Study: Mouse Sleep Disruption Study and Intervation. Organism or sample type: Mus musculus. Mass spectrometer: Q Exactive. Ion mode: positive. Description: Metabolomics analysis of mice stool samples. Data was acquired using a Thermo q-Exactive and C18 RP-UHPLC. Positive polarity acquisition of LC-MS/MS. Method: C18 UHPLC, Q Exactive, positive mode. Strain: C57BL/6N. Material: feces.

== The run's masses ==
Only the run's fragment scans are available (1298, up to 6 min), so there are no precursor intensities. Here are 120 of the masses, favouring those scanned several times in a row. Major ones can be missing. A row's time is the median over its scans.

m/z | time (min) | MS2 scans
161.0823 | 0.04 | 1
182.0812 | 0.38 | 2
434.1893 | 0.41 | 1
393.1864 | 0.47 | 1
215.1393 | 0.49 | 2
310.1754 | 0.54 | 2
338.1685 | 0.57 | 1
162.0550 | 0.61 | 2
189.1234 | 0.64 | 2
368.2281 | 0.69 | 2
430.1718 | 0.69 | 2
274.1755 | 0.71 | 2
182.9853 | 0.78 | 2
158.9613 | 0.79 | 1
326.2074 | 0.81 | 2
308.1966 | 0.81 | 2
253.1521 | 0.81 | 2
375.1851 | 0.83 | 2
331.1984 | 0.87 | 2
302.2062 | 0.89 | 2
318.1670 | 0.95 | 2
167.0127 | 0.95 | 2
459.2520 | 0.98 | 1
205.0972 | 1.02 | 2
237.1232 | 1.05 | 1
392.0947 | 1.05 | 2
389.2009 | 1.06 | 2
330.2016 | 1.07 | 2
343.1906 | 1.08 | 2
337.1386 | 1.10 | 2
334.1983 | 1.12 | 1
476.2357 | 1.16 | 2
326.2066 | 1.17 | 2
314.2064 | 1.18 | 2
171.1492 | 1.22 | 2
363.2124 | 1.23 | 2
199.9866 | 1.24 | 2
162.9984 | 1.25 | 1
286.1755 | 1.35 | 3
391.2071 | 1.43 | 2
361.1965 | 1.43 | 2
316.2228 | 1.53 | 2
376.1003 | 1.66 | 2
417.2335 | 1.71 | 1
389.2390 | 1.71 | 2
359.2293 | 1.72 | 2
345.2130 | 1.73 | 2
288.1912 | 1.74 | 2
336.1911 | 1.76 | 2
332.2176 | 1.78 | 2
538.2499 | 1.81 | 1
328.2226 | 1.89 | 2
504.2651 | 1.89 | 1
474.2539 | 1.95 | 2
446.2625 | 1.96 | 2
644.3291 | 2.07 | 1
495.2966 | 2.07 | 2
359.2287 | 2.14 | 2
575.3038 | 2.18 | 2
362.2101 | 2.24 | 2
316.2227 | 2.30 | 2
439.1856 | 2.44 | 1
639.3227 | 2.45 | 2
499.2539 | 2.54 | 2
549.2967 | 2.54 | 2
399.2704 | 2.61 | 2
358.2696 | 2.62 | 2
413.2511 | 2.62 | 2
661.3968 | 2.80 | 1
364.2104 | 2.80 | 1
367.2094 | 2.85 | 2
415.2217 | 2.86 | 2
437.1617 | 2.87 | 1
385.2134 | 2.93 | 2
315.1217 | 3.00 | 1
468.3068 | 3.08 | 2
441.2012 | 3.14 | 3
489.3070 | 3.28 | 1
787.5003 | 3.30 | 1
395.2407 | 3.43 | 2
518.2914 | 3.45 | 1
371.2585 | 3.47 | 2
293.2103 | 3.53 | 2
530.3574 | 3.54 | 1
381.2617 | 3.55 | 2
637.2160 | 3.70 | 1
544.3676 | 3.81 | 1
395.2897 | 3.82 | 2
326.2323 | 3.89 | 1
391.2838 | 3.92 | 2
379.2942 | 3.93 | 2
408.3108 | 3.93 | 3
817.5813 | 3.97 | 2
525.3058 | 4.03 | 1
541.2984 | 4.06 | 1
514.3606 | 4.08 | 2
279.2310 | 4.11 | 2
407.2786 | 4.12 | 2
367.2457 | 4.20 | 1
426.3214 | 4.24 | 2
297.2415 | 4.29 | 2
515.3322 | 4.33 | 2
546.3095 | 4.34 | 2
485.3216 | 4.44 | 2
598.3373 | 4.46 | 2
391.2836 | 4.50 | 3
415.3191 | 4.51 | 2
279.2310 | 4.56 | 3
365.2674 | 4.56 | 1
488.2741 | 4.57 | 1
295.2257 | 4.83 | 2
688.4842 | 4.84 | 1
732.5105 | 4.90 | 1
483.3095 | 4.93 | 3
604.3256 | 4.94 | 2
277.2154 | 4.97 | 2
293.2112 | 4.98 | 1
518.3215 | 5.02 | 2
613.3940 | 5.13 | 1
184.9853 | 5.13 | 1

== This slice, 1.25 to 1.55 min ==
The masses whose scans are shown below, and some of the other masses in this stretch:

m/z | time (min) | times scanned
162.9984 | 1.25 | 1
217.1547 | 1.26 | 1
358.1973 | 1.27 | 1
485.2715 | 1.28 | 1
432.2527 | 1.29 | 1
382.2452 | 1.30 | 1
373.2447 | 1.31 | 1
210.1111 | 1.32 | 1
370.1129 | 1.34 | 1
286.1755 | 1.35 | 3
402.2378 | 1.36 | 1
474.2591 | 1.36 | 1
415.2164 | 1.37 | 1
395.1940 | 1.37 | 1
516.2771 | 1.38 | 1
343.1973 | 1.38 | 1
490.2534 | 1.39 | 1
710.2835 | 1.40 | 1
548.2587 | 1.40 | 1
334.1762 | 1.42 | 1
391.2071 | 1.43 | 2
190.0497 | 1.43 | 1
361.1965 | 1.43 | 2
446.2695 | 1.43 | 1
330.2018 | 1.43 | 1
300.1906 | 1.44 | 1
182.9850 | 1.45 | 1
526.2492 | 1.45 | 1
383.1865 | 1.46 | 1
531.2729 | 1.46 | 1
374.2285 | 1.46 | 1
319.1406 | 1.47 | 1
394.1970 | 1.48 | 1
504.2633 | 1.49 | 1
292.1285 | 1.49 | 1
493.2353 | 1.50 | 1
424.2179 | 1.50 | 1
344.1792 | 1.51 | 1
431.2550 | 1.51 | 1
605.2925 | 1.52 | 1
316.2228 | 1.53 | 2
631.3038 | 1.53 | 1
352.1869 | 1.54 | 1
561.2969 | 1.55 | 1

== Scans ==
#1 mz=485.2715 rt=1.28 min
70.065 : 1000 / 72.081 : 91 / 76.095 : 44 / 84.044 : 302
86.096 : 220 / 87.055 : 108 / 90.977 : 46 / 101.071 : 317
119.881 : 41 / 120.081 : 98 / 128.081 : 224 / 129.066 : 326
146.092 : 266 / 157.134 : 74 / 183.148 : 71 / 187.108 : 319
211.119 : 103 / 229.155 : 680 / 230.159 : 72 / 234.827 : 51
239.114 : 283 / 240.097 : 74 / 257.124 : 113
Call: Ion formula C21H37N6O7+; adduct and structure open. Class: Polypeptides.
Peaks: 70.065 = C4H8N+; 72.081 = C4H10N+; 84.044 = C4H6NO+; 86.096 = C5H12N+; 87.055 = C3H7N2O+; 101.071 = C4H9N2O+; 120.081 = C8H10N+; 128.081 = C5H10N3O+; 129.066 = C5H9N2O2+; 146.092 = C5H12N3O2+; 157.134 = C8H17N2O+; 183.148 = C10H19N2O+; 187.108 = C8H15N2O3+; 211.119 = C9H15N4O2+; 229.155 = C11H21N2O3+; 240.097 = C10H14N3O4+; 257.124 = C10H17N4O4+

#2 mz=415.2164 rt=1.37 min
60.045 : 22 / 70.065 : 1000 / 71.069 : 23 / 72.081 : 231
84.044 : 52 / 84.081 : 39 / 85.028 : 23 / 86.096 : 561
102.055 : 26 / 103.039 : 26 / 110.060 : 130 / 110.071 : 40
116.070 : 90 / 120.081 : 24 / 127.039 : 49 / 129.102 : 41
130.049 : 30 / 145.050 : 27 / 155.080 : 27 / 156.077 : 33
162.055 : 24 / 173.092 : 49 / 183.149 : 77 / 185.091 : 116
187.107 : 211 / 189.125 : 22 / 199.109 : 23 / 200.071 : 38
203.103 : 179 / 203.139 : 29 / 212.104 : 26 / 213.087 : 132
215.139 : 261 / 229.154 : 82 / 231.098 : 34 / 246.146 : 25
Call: C18H31N4O7+; most likely C18H30N4O7 as [M+H]+. No structure assigned.
Peaks: 70.065 = C4H8N+; 72.081 = C4H10N+; 84.044 = C4H6NO+; 86.096 = C5H12N+; 110.060 = C6H8NO+; 110.071 = C5H8N3+; 116.070 = C5H10NO2+; 127.039 = C6H7O3+; 129.102 = C6H13N2O+; 173.092 = C7H13N2O3+; 183.149 = C10H19N2O+; 185.091 = C8H13N2O3+; 187.107 = C8H15N2O3+; 203.103 = C8H15N2O4+; 213.087 = C9H13N2O4+; 215.139 = C10H19N2O3+; 229.154 = C11H21N2O3+ (loss of C7H10N2O4)

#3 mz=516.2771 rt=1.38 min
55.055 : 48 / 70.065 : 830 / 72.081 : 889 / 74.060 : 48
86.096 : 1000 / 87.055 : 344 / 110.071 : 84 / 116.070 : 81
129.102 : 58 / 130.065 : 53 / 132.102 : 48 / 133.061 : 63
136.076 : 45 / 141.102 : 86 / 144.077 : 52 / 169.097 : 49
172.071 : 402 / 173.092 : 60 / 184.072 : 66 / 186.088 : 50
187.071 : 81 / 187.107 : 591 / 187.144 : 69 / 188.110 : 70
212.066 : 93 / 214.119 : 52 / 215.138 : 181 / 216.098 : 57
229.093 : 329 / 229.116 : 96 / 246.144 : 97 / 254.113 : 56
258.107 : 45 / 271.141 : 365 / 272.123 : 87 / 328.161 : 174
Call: C21H38N7O8+; most likely C21H37N7O8 as [M+H]+. No structure assigned.
Peaks: 55.055 = C4H7+; 70.065 = C4H8N+; 72.081 = C4H10N+; 74.060 = C3H8NO+; 86.096 = C5H12N+; 87.055 = C3H7N2O+; 110.071 = C5H8N3+; 116.070 = C5H10NO2+; 129.102 = C6H13N2O+; 130.065 = C9H8N+; 132.102 = C6H14NO2+; 133.061 = C4H9N2O3+; 136.076 = C8H10NO+; 141.102 = C7H13N2O+; 144.077 = C5H10N3O2+; 169.097 = C8H13N2O2+; 172.071 = C6H10N3O3+; 173.092 = C7H13N2O3+; 186.088 = C7H12N3O3+; 187.107 = C8H15N2O3+; 187.144 = C9H19N2O2+; 212.066 = C8H10N3O4+; 214.119 = C9H16N3O3+; 215.138 = C10H19N2O3+; 246.144 = C10H20N3O4+; 254.113 = C11H16N3O4+; 258.107 = C10H16N3O5+; 271.141 = C11H19N4O4+; 328.161 = C13H22N5O5+ (loss of C8H16N2O3)

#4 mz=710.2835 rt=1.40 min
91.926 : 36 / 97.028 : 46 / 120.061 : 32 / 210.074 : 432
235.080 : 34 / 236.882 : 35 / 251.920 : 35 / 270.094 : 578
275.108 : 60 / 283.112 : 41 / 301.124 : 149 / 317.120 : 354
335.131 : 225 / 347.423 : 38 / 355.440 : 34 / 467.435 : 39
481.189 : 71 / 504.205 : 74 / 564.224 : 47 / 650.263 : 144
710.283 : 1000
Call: Losses from the precursor: C2H4O2 to 650.263. Formula candidates: C30H48NO18+ 0.23.

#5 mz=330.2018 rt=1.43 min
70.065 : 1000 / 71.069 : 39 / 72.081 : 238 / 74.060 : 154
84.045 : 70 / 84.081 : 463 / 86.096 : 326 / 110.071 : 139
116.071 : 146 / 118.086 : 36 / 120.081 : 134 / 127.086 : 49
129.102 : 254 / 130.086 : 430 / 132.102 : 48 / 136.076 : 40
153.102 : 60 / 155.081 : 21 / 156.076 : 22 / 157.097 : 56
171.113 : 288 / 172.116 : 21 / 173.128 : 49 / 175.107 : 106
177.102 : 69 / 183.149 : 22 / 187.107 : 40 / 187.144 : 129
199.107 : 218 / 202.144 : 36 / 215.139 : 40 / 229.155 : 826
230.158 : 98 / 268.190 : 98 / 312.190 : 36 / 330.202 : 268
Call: C15H28N3O5+; most likely C15H27N3O5 as [M+H]+. No structure assigned.
Peaks: 70.065 = C4H8N+; 72.081 = C4H10N+; 74.060 = C3H8NO+; 84.045 = C4H6NO+; 84.081 = C5H10N+; 86.096 = C5H12N+; 110.071 = C5H8N3+; 116.071 = C5H10NO2+; 120.081 = C8H10N+; 127.086 = C6H11N2O+; 129.102 = C6H13N2O+; 130.086 = C6H12NO2+; 132.102 = C6H14NO2+ (loss of C9H14N2O3); 136.076 = C8H10NO+ (loss of C7H18N2O4); 153.102 = C8H13N2O+ (loss of C7H15NO4); 157.097 = C7H13N2O2+ (loss of C8H15NO3); 171.113 = C8H15N2O2+ (loss of C7H13NO3); 173.128 = C8H17N2O2+ (loss of C7H11NO3); 175.107 = C7H15N2O3+ (loss of C8H13NO2); 177.102 = C10H13N2O+; 187.144 = C9H19N2O2+ (loss of C6H9NO3); 199.107 = C9H15N2O3+ (loss of C6H13NO2); 215.139 = C10H19N2O3+ (loss of C5H9NO2); 229.155 = C11H21N2O3+ (loss of C4H7NO2); 330.202 = C15H28N3O5+ precursor

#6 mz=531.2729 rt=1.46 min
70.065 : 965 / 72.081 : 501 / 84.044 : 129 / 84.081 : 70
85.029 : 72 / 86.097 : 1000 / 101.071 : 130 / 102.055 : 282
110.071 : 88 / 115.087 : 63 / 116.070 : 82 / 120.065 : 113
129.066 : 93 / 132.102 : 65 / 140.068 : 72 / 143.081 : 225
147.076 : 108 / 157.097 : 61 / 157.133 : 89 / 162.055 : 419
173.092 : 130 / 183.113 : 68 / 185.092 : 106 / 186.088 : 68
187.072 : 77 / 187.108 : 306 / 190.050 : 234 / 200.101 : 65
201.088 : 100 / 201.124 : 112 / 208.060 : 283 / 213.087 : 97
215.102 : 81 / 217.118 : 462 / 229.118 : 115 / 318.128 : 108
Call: C22H39N6O9+; most likely C22H38N6O9 as [M+H]+. No structure assigned. A better scan would help confirm this.
Peaks: 70.065 = C4H8N+; 72.081 = C4H10N+; 84.044 = C4H6NO+; 84.081 = C5H10N+; 85.029 = C4H5O2+; 86.097 = C5H12N+; 101.071 = C4H9N2O+; 102.055 = C4H8NO2+; 110.071 = C5H8N3+; 115.087 = C5H11N2O+; 116.070 = C5H10NO2+; 120.065 = C4H10NO3+; 129.066 = C5H9N2O2+; 132.102 = C6H14NO2+; 143.081 = C6H11N2O2+; 147.076 = C5H11N2O3+; 157.097 = C7H13N2O2+; 157.133 = C8H17N2O+; 162.055 = C9H8NO2+; 173.092 = C7H13N2O3+; 183.113 = C9H15N2O2+; 185.092 = C8H13N2O3+; 186.088 = C7H12N3O3+; 187.108 = C8H15N2O3+; 190.050 = C10H8NO3+; 201.124 = C9H17N2O3+; 213.087 = C9H13N2O4+; 215.102 = C9H15N2O4+; 229.118 = C10H17N2O4+

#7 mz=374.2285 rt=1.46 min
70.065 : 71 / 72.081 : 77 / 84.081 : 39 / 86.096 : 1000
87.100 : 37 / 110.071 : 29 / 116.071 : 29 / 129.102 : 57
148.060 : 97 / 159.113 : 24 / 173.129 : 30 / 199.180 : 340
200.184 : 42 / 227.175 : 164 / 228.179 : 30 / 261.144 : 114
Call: Tentatively Ile-Ile-Glu, CCC(C)C(N)C(=O)NC(C(=O)NC(CCC(=O)O)C(=O)O)C(C)CC or a related isomer (C17H31N3O6, [M+H]+).
Ranked candidates for C17H31N3O6 [M+H]+: Ile-Ile-Glu, CCC(C)C(N)C(=O)NC(C(=O)NC(CCC(=O)O)C(=O)O)C(C)CC (0.16); Leu-Leu-Glu, CC(C)CC(N)C(=O)NC(CC(C)C)C(=O)NC(CCC(=O)O)C(=O)O (0.10); Ile-Leu-Glu, CCC(C)C(N)C(=O)NC(CC(C)C)C(=O)NC(CCC(=O)O)C(=O)O (0.07); Leu-Ile-Glu, CCC(C)C(NC(=O)C(N)CC(C)C)C(=O)NC(CCC(=O)O)C(=O)O (0.05); something else (0.62)
Peaks: 70.065 = C4H8N+; 72.081 = C4H10N+; 86.096 = C5H12N+; 129.102 = C6H13N2O+; 148.060 = C5H10NO4+; 199.180 = C11H23N2O+ (loss of C6H9NO5); 227.175 = C12H23N2O2+ (loss of C5H9NO4); 261.144 = C11H21N2O5+ (loss of C6H11NO)

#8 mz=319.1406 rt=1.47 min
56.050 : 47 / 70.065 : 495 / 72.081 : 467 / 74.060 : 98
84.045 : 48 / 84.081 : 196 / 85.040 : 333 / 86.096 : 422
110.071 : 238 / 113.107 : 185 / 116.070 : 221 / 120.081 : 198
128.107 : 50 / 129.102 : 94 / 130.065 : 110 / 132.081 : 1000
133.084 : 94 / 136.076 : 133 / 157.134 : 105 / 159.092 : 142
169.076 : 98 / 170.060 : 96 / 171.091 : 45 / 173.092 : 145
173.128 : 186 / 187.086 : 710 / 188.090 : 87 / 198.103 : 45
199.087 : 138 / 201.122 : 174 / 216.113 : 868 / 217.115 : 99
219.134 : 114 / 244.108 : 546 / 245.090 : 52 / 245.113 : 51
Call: Likely NCC(=O)NC(Cc1c[nH]c2ccccc12)C(=O)NCC(=O)O or a close isomer (C15H18N4O4, [M+H]+). Class: Carboxylic acids and derivatives.
Peaks: 56.050 = C3H6N+; 70.065 = C4H8N+; 72.081 = C4H10N+; 74.060 = C3H8NO+; 84.045 = C4H6NO+; 84.081 = C5H10N+; 85.040 = C3H5N2O+; 86.096 = C5H12N+; 110.071 = C5H8N3+; 113.107 = C6H13N2+; 116.070 = C5H10NO2+; 120.081 = C8H10N+ (loss of C7H9N3O4); 128.107 = C7H14NO+ (loss of C8H5N3O3); 129.102 = C6H13N2O+ (loss of C9H6N2O3); 130.065 = C9H8N+ (loss of C6H11N3O4); 132.081 = C9H10N+ (loss of C6H9N3O4); 136.076 = C8H10NO+ (loss of C7H9N3O3); 159.092 = C10H11N2+ (loss of C5H8N2O4); 169.076 = C11H9N2+ (loss of C4H10N2O4); 170.060 = C11H8NO+ (loss of C4H11N3O3); 171.091 = C11H11N2+ (loss of C4H8N2O4); 173.092 = C7H13N2O3+ (loss of C8H6N2O); 187.086 = C11H11N2O+ (loss of C4H8N2O3); 198.103 = C12H12N3+ (loss of C3H7NO4); 199.087 = C12H11N2O+ (loss of C3H8N2O3); 216.113 = C12H14N3O+ (loss of C3H5NO3); 244.108 = C13H14N3O2+ (loss of C2H5NO2); 245.090 = C13H13N2O3+ (loss of C2H6N2O)

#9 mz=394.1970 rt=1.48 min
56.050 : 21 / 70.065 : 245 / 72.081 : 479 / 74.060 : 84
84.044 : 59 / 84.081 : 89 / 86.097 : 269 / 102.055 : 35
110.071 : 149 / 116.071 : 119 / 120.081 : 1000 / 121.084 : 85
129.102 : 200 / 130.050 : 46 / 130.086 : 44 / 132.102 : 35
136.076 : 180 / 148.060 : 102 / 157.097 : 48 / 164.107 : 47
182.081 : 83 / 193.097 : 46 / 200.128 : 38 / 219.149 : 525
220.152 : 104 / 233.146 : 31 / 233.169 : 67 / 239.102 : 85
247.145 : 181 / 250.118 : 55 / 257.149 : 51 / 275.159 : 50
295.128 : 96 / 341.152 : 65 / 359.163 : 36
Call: Tentatively Val-Phe-Glu, CC(C)C(N)C(=O)NC(Cc1ccccc1)C(=O)NC(CCC(=O)O)C(=O)O or a related isomer (C19H27N3O6, [M+H]+).
Peaks: 70.065 = C4H8N+; 72.081 = C4H10N+; 74.060 = C3H8NO+; 84.044 = C4H6NO+; 84.081 = C5H10N+; 86.097 = C5H12N+; 110.071 = C5H8N3+; 116.071 = C5H10NO2+; 120.081 = C8H10N+; 129.102 = C6H13N2O+; 130.050 = C5H8NO3+; 130.086 = C6H12NO2+; 136.076 = C8H10NO+; 148.060 = C5H10NO4+; 157.097 = C7H13N2O2+; 164.107 = C10H14NO+; 182.081 = C9H12NO3+; 193.097 = C10H13N2O2+; 219.149 = C13H19N2O+ (loss of C6H9NO5); 239.102 = C11H15N2O4+ (loss of C8H13NO2); 247.145 = C14H19N2O2+ (loss of C5H9NO4); 250.118 = C12H16N3O3+ (loss of C7H12O3); 257.149 = C12H21N2O4+ (loss of C7H7NO2); 275.159 = C12H23N2O5+ (loss of C7H5NO); 295.128 = C14H19N2O5+ (loss of C5H9NO)

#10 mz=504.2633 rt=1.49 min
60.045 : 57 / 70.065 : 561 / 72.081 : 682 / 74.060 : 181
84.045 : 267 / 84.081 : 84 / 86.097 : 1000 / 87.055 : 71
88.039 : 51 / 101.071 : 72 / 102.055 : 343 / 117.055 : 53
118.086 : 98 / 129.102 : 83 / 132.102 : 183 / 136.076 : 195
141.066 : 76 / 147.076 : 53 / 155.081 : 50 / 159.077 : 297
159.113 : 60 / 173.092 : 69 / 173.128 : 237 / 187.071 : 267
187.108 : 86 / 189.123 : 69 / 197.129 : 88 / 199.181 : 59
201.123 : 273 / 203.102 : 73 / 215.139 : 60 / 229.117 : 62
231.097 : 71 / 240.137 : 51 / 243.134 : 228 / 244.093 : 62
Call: Best ion formula, uncertain: C21H38N5O9+. This ion alone may not settle the call.
Peaks: 60.045 = C2H6NO+; 70.065 = C4H8N+; 72.081 = C4H10N+; 74.060 = C3H8NO+; 84.045 = C4H6NO+; 84.081 = C5H10N+; 86.097 = C5H12N+; 87.055 = C3H7N2O+; 88.039 = C3H6NO2+; 101.071 = C4H9N2O+; 102.055 = C4H8NO2+; 117.055 = C5H9O3+; 118.086 = C5H12NO2+; 129.102 = C6H13N2O+; 132.102 = C6H14NO2+; 136.076 = C8H10NO+; 141.066 = C6H9N2O2+; 147.076 = C5H11N2O3+; 155.081 = C7H11N2O2+; 159.077 = C6H11N2O3+; 159.113 = C7H15N2O2+; 173.092 = C7H13N2O3+; 173.128 = C8H17N2O2+; 187.071 = C7H11N2O4+; 187.108 = C8H15N2O3+; 189.123 = C8H17N2O3+; 197.129 = C10H17N2O2+; 199.181 = C11H23N2O+; 201.123 = C9H17N2O3+; 203.102 = C8H15N2O4+; 215.139 = C10H19N2O3+; 229.117 = C10H17N2O4+; 231.097 = C9H15N2O5+; 243.134 = C11H19N2O4+; 244.093 = C9H14N3O5+

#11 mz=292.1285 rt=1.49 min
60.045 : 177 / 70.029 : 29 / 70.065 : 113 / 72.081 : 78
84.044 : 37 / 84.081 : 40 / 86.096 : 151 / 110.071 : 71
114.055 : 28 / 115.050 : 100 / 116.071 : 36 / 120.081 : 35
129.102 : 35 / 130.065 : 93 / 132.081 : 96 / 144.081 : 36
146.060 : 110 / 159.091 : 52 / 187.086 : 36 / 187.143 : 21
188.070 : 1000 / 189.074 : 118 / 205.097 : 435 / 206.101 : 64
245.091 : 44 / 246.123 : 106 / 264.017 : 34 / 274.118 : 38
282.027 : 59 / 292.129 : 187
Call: Likely NC(CO)C(=O)NC(Cc1c[nH]c2ccccc12)C(=O)O or a close isomer (C14H17N3O4, [M+H]+). Class: Carboxylic acids and derivatives.
Peaks: 60.045 = C2H6NO+; 70.065 = C4H8N+; 72.081 = C4H10N+; 86.096 = C5H12N+; 110.071 = C5H8N3+ (loss of C9H10O4); 115.050 = C4H7N2O2+ (loss of C10H11NO2); 130.065 = C9H8N+ (loss of C5H10N2O4); 132.081 = C9H10N+ (loss of C5H8N2O4); 146.060 = C9H8NO+ (loss of C5H10N2O3); 159.091 = C10H11N2+ (loss of C4H7NO4); 188.070 = C11H10NO2+ (loss of C3H8N2O2); 205.097 = C11H13N2O2+ (loss of C3H5NO2); 245.091 = C13H13N2O3+ (loss of CH5NO); 246.123 = C13H16N3O2+ (loss of CH2O2); 292.129 = C14H18N3O4+ precursor

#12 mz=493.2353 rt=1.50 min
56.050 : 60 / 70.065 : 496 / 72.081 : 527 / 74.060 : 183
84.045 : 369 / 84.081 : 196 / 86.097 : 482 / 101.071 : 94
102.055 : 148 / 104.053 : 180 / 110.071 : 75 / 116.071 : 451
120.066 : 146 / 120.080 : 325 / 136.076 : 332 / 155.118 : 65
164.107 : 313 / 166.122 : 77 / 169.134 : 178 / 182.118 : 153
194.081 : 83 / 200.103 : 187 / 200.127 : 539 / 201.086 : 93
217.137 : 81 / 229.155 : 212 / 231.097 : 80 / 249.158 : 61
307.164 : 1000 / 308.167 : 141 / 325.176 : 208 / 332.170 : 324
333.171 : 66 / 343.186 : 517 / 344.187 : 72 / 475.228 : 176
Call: By mass alone: 120.080 C8H10N+, 120.066 C4H10NO3+, 116.071 C5H10NO2+, 102.055 C4H8NO2+, 101.071 C4H9N2O+, 86.097 C5H12N+, 84.081 C5H10N+, 84.045 C4H6NO+, 74.060 C3H8NO+, 72.081 C4H10N+, 70.065 C4H8N+, 56.050 C3H6N+. Commonly read as 120.080 (phenylalanine immonium), 86.097 (leucine or isoleucine immonium), 84.081 (lysine or pipecolate immonium), though other structures fit.

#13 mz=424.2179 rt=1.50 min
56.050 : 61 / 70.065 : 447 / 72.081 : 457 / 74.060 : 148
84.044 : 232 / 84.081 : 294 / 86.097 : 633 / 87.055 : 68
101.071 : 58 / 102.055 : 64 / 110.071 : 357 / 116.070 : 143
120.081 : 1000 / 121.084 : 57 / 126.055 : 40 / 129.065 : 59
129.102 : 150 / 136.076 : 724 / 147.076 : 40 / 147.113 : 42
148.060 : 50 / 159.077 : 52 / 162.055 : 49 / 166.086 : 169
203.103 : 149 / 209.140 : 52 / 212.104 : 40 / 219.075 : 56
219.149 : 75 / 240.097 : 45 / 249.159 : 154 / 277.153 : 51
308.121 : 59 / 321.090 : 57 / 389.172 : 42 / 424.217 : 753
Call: By mass alone: 129.065 C5H9N2O2+, 120.081 C8H10N+, 116.070 C5H10NO2+, 102.055 C4H8NO2+, 101.071 C4H9N2O+, 87.055 C3H7N2O+, 86.097 C5H12N+, 84.081 C5H10N+, 84.044 C4H6NO+, 74.060 C3H8NO+, 72.081 C4H10N+, 70.065 C4H8N+, 56.050 C3H6N+. Commonly read as 120.081 (phenylalanine immonium), 86.097 (leucine or isoleucine immonium), 84.081 (lysine or pipecolate immonium), though other structures fit.

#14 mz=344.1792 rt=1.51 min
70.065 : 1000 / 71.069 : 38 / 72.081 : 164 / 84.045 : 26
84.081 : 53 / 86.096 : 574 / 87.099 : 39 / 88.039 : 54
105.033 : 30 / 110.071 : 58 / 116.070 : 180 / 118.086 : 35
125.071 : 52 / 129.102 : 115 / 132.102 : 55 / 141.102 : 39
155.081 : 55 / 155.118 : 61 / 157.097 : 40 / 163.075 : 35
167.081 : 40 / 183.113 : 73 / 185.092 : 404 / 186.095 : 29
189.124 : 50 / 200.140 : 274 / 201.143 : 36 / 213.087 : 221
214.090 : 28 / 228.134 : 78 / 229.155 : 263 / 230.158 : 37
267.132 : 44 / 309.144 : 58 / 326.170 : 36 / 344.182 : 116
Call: Tentatively Asp-Pro-Ile, CCC(C)C(NC(=O)C1CCCN1C(=O)C(N)CC(=O)O)C(=O)O or a related isomer (C15H25N3O6, [M+H]+).
Ranked candidates for C15H25N3O6 [M+H]+: Asp-Pro-Ile, CCC(C)C(NC(=O)C1CCCN1C(=O)C(N)CC(=O)O)C(=O)O (0.24); Asp-Pro-Leu, CC(C)CC(NC(=O)C1CCCN1C(=O)C(N)CC(=O)O)C(=O)O (0.16); something else (0.60)
Peaks: 70.065 = C4H8N+; 72.081 = C4H10N+; 84.081 = C5H10N+; 86.096 = C5H12N+; 88.039 = C3H6NO2+; 110.071 = C5H8N3+; 116.070 = C5H10NO2+; 125.071 = C6H9N2O+; 129.102 = C6H13N2O+; 132.102 = C6H14NO2+; 155.081 = C7H11N2O2+ (loss of C8H15NO4); 155.118 = C8H15N2O+ (loss of C7H11NO5); 157.097 = C7H13N2O2+ (loss of C8H13NO4); 183.113 = C9H15N2O2+ (loss of C6H11NO4); 185.092 = C8H13N2O3+ (loss of C7H13NO3); 189.124 = C8H17N2O3+ (loss of C7H9NO3); 200.140 = C9H18N3O2+ (loss of C6H8O4); 213.087 = C9H13N2O4+ (loss of C6H13NO2); 228.134 = C10H18N3O3+ (loss of C5H8O3); 229.155 = C11H21N2O3+ (loss of C4H5NO3); 267.132 = C13H19N2O4+ (loss of C2H7NO2); 309.144 = C15H21N2O5+ (loss of H2O + NH3); 344.182 = C15H26N3O6+ precursor

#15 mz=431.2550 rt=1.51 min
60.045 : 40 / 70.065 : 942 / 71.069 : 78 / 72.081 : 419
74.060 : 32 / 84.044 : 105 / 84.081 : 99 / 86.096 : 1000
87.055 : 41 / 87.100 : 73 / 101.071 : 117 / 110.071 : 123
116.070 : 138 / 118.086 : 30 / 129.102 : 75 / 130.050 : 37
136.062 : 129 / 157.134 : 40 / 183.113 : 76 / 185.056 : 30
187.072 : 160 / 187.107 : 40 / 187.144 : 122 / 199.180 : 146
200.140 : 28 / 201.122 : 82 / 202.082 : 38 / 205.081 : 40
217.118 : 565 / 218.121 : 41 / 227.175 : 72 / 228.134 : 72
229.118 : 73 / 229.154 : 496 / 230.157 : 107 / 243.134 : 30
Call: By mass alone: 116.070 C5H10NO2+, 101.071 C4H9N2O+, 86.096 C5H12N+, 84.081 C5H10N+, 84.044 C4H6NO+, 72.081 C4H10N+, 70.065 C4H8N+. Commonly read as 86.096 (leucine or isoleucine immonium), 70.065 (proline immonium), though other structures fit.

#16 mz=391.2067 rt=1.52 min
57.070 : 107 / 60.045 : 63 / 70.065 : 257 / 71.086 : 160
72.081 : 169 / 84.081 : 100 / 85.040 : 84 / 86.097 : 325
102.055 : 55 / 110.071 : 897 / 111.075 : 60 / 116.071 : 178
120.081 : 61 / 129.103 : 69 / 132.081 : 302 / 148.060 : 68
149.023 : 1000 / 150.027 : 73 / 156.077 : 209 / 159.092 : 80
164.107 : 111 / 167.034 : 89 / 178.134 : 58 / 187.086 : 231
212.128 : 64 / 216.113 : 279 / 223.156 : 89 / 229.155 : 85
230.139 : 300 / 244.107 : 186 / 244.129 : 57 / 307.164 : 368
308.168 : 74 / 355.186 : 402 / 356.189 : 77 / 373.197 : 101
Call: C17H31N2O8+; most likely C17H30N2O8 as [M+H]+. No structure assigned. Class: Carboxylic acids and derivatives. A better scan would help confirm this.
Ranked candidates for C17H30N2O8 [M+H]+: CC(C)CC(NCC(=O)C(O)C(O)C(O)CO)C(=O)N1CCCC1C(=O)O (in silico) (0.13); something else (0.87)
Peaks: 57.070 = C4H9+; 60.045 = C2H6NO+; 70.065 = C4H8N+; 71.086 = C5H11+; 72.081 = C4H10N+; 84.081 = C5H10N+; 85.040 = C3H5N2O+; 86.097 = C5H12N+; 102.055 = C4H8NO2+; 116.071 = C5H10NO2+; 120.081 = C8H10N+; 129.103 = C6H13N2O+; 132.081 = C9H10N+; 148.060 = C5H10NO4+; 149.023 = C8H5O3+; 159.092 = C10H11N2+; 164.107 = C10H14NO+; 167.034 = C8H7O4+; 187.086 = C11H11N2O+; 212.128 = C11H18NO3+ (loss of C6H13NO5); 216.113 = C14H16O2+•; 229.155 = C11H21N2O3+ (loss of C6H10O5); 230.139 = C11H20NO4+ (loss of C6H11NO4); 307.164 = C16H23N2O4+; 355.186 = C17H27N2O6+ (loss of 2 H2O); 373.197 = C17H29N2O7+ (loss of H2O)

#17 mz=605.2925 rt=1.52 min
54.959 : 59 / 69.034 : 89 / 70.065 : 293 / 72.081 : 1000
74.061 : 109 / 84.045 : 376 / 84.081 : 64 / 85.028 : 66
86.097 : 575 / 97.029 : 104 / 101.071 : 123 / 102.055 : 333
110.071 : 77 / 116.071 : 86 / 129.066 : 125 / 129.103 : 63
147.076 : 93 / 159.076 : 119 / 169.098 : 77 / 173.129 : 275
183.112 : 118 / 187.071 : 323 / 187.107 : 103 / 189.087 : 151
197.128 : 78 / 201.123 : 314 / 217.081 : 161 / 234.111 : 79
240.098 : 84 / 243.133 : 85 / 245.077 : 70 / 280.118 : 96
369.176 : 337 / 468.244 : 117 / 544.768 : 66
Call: By mass alone: 159.076 C6H11N2O3+, 147.076 C5H11N2O3+, 129.103 C6H13N2O+, 116.071 C5H10NO2+, 102.055 C4H8NO2+, 101.071 C4H9N2O+, 86.097 C5H12N+, 85.028 C4H5O2+, 84.081 C5H10N+, 84.045 C4H6NO+, 74.061 C3H8NO+, 72.081 C4H10N+, 70.065 C4H8N+. Commonly read as 86.097 (leucine or isoleucine immonium), 84.045 (glutamate or glutamine fragment), 70.065 (proline immonium), though other structures fit.

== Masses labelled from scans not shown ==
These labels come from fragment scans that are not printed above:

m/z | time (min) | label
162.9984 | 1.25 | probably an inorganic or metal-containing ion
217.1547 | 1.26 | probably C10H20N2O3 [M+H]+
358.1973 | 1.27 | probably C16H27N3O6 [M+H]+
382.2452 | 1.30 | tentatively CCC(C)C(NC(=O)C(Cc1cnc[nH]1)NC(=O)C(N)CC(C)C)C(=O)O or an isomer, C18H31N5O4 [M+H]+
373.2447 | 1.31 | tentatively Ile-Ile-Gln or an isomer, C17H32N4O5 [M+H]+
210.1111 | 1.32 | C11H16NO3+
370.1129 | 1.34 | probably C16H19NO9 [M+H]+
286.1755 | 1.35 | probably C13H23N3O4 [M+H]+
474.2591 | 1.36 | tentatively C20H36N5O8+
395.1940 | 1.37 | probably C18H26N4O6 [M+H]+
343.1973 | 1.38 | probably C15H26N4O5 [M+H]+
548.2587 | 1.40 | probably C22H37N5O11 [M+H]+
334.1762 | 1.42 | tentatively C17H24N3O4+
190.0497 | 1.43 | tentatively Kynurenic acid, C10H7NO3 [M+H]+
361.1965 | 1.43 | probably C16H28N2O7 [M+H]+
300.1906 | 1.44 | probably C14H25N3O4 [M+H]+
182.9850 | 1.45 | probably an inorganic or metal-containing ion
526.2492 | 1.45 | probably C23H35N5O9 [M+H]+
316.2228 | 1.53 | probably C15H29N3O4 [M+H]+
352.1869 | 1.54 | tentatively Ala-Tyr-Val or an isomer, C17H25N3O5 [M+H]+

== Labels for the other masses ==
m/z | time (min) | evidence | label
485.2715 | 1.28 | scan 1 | C21H37N6O7+
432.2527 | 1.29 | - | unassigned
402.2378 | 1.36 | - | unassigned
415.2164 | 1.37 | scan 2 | probably C18H30N4O7 [M+H]+
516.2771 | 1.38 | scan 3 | probably C21H37N7O8 [M+H]+
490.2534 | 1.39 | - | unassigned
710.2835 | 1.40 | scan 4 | unassigned
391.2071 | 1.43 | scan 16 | probably C17H30N2O8 [M+H]+
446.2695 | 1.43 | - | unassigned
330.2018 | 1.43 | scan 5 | probably C15H27N3O5 [M+H]+
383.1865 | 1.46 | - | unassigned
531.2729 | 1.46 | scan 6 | probably C22H38N6O9 [M+H]+
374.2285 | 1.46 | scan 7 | tentatively Ile-Ile-Glu or an isomer, C17H31N3O6 [M+H]+
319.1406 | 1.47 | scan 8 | likely NCC(=O)NC(Cc1c[nH]c2ccccc12)C(=O)NCC(=O)O or an isomer, C15H18N4O4 [M+H]+
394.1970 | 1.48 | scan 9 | tentatively Val-Phe-Glu or an isomer, C19H27N3O6 [M+H]+
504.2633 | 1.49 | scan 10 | tentatively C21H38N5O9+
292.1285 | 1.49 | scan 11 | likely NC(CO)C(=O)NC(Cc1c[nH]c2ccccc12)C(=O)O or an isomer, C14H17N3O4 [M+H]+
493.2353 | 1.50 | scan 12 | unassigned
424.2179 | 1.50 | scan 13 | unassigned
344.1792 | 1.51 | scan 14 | tentatively Asp-Pro-Ile or an isomer, C15H25N3O6 [M+H]+
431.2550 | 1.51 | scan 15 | unassigned
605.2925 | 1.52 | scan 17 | unassigned
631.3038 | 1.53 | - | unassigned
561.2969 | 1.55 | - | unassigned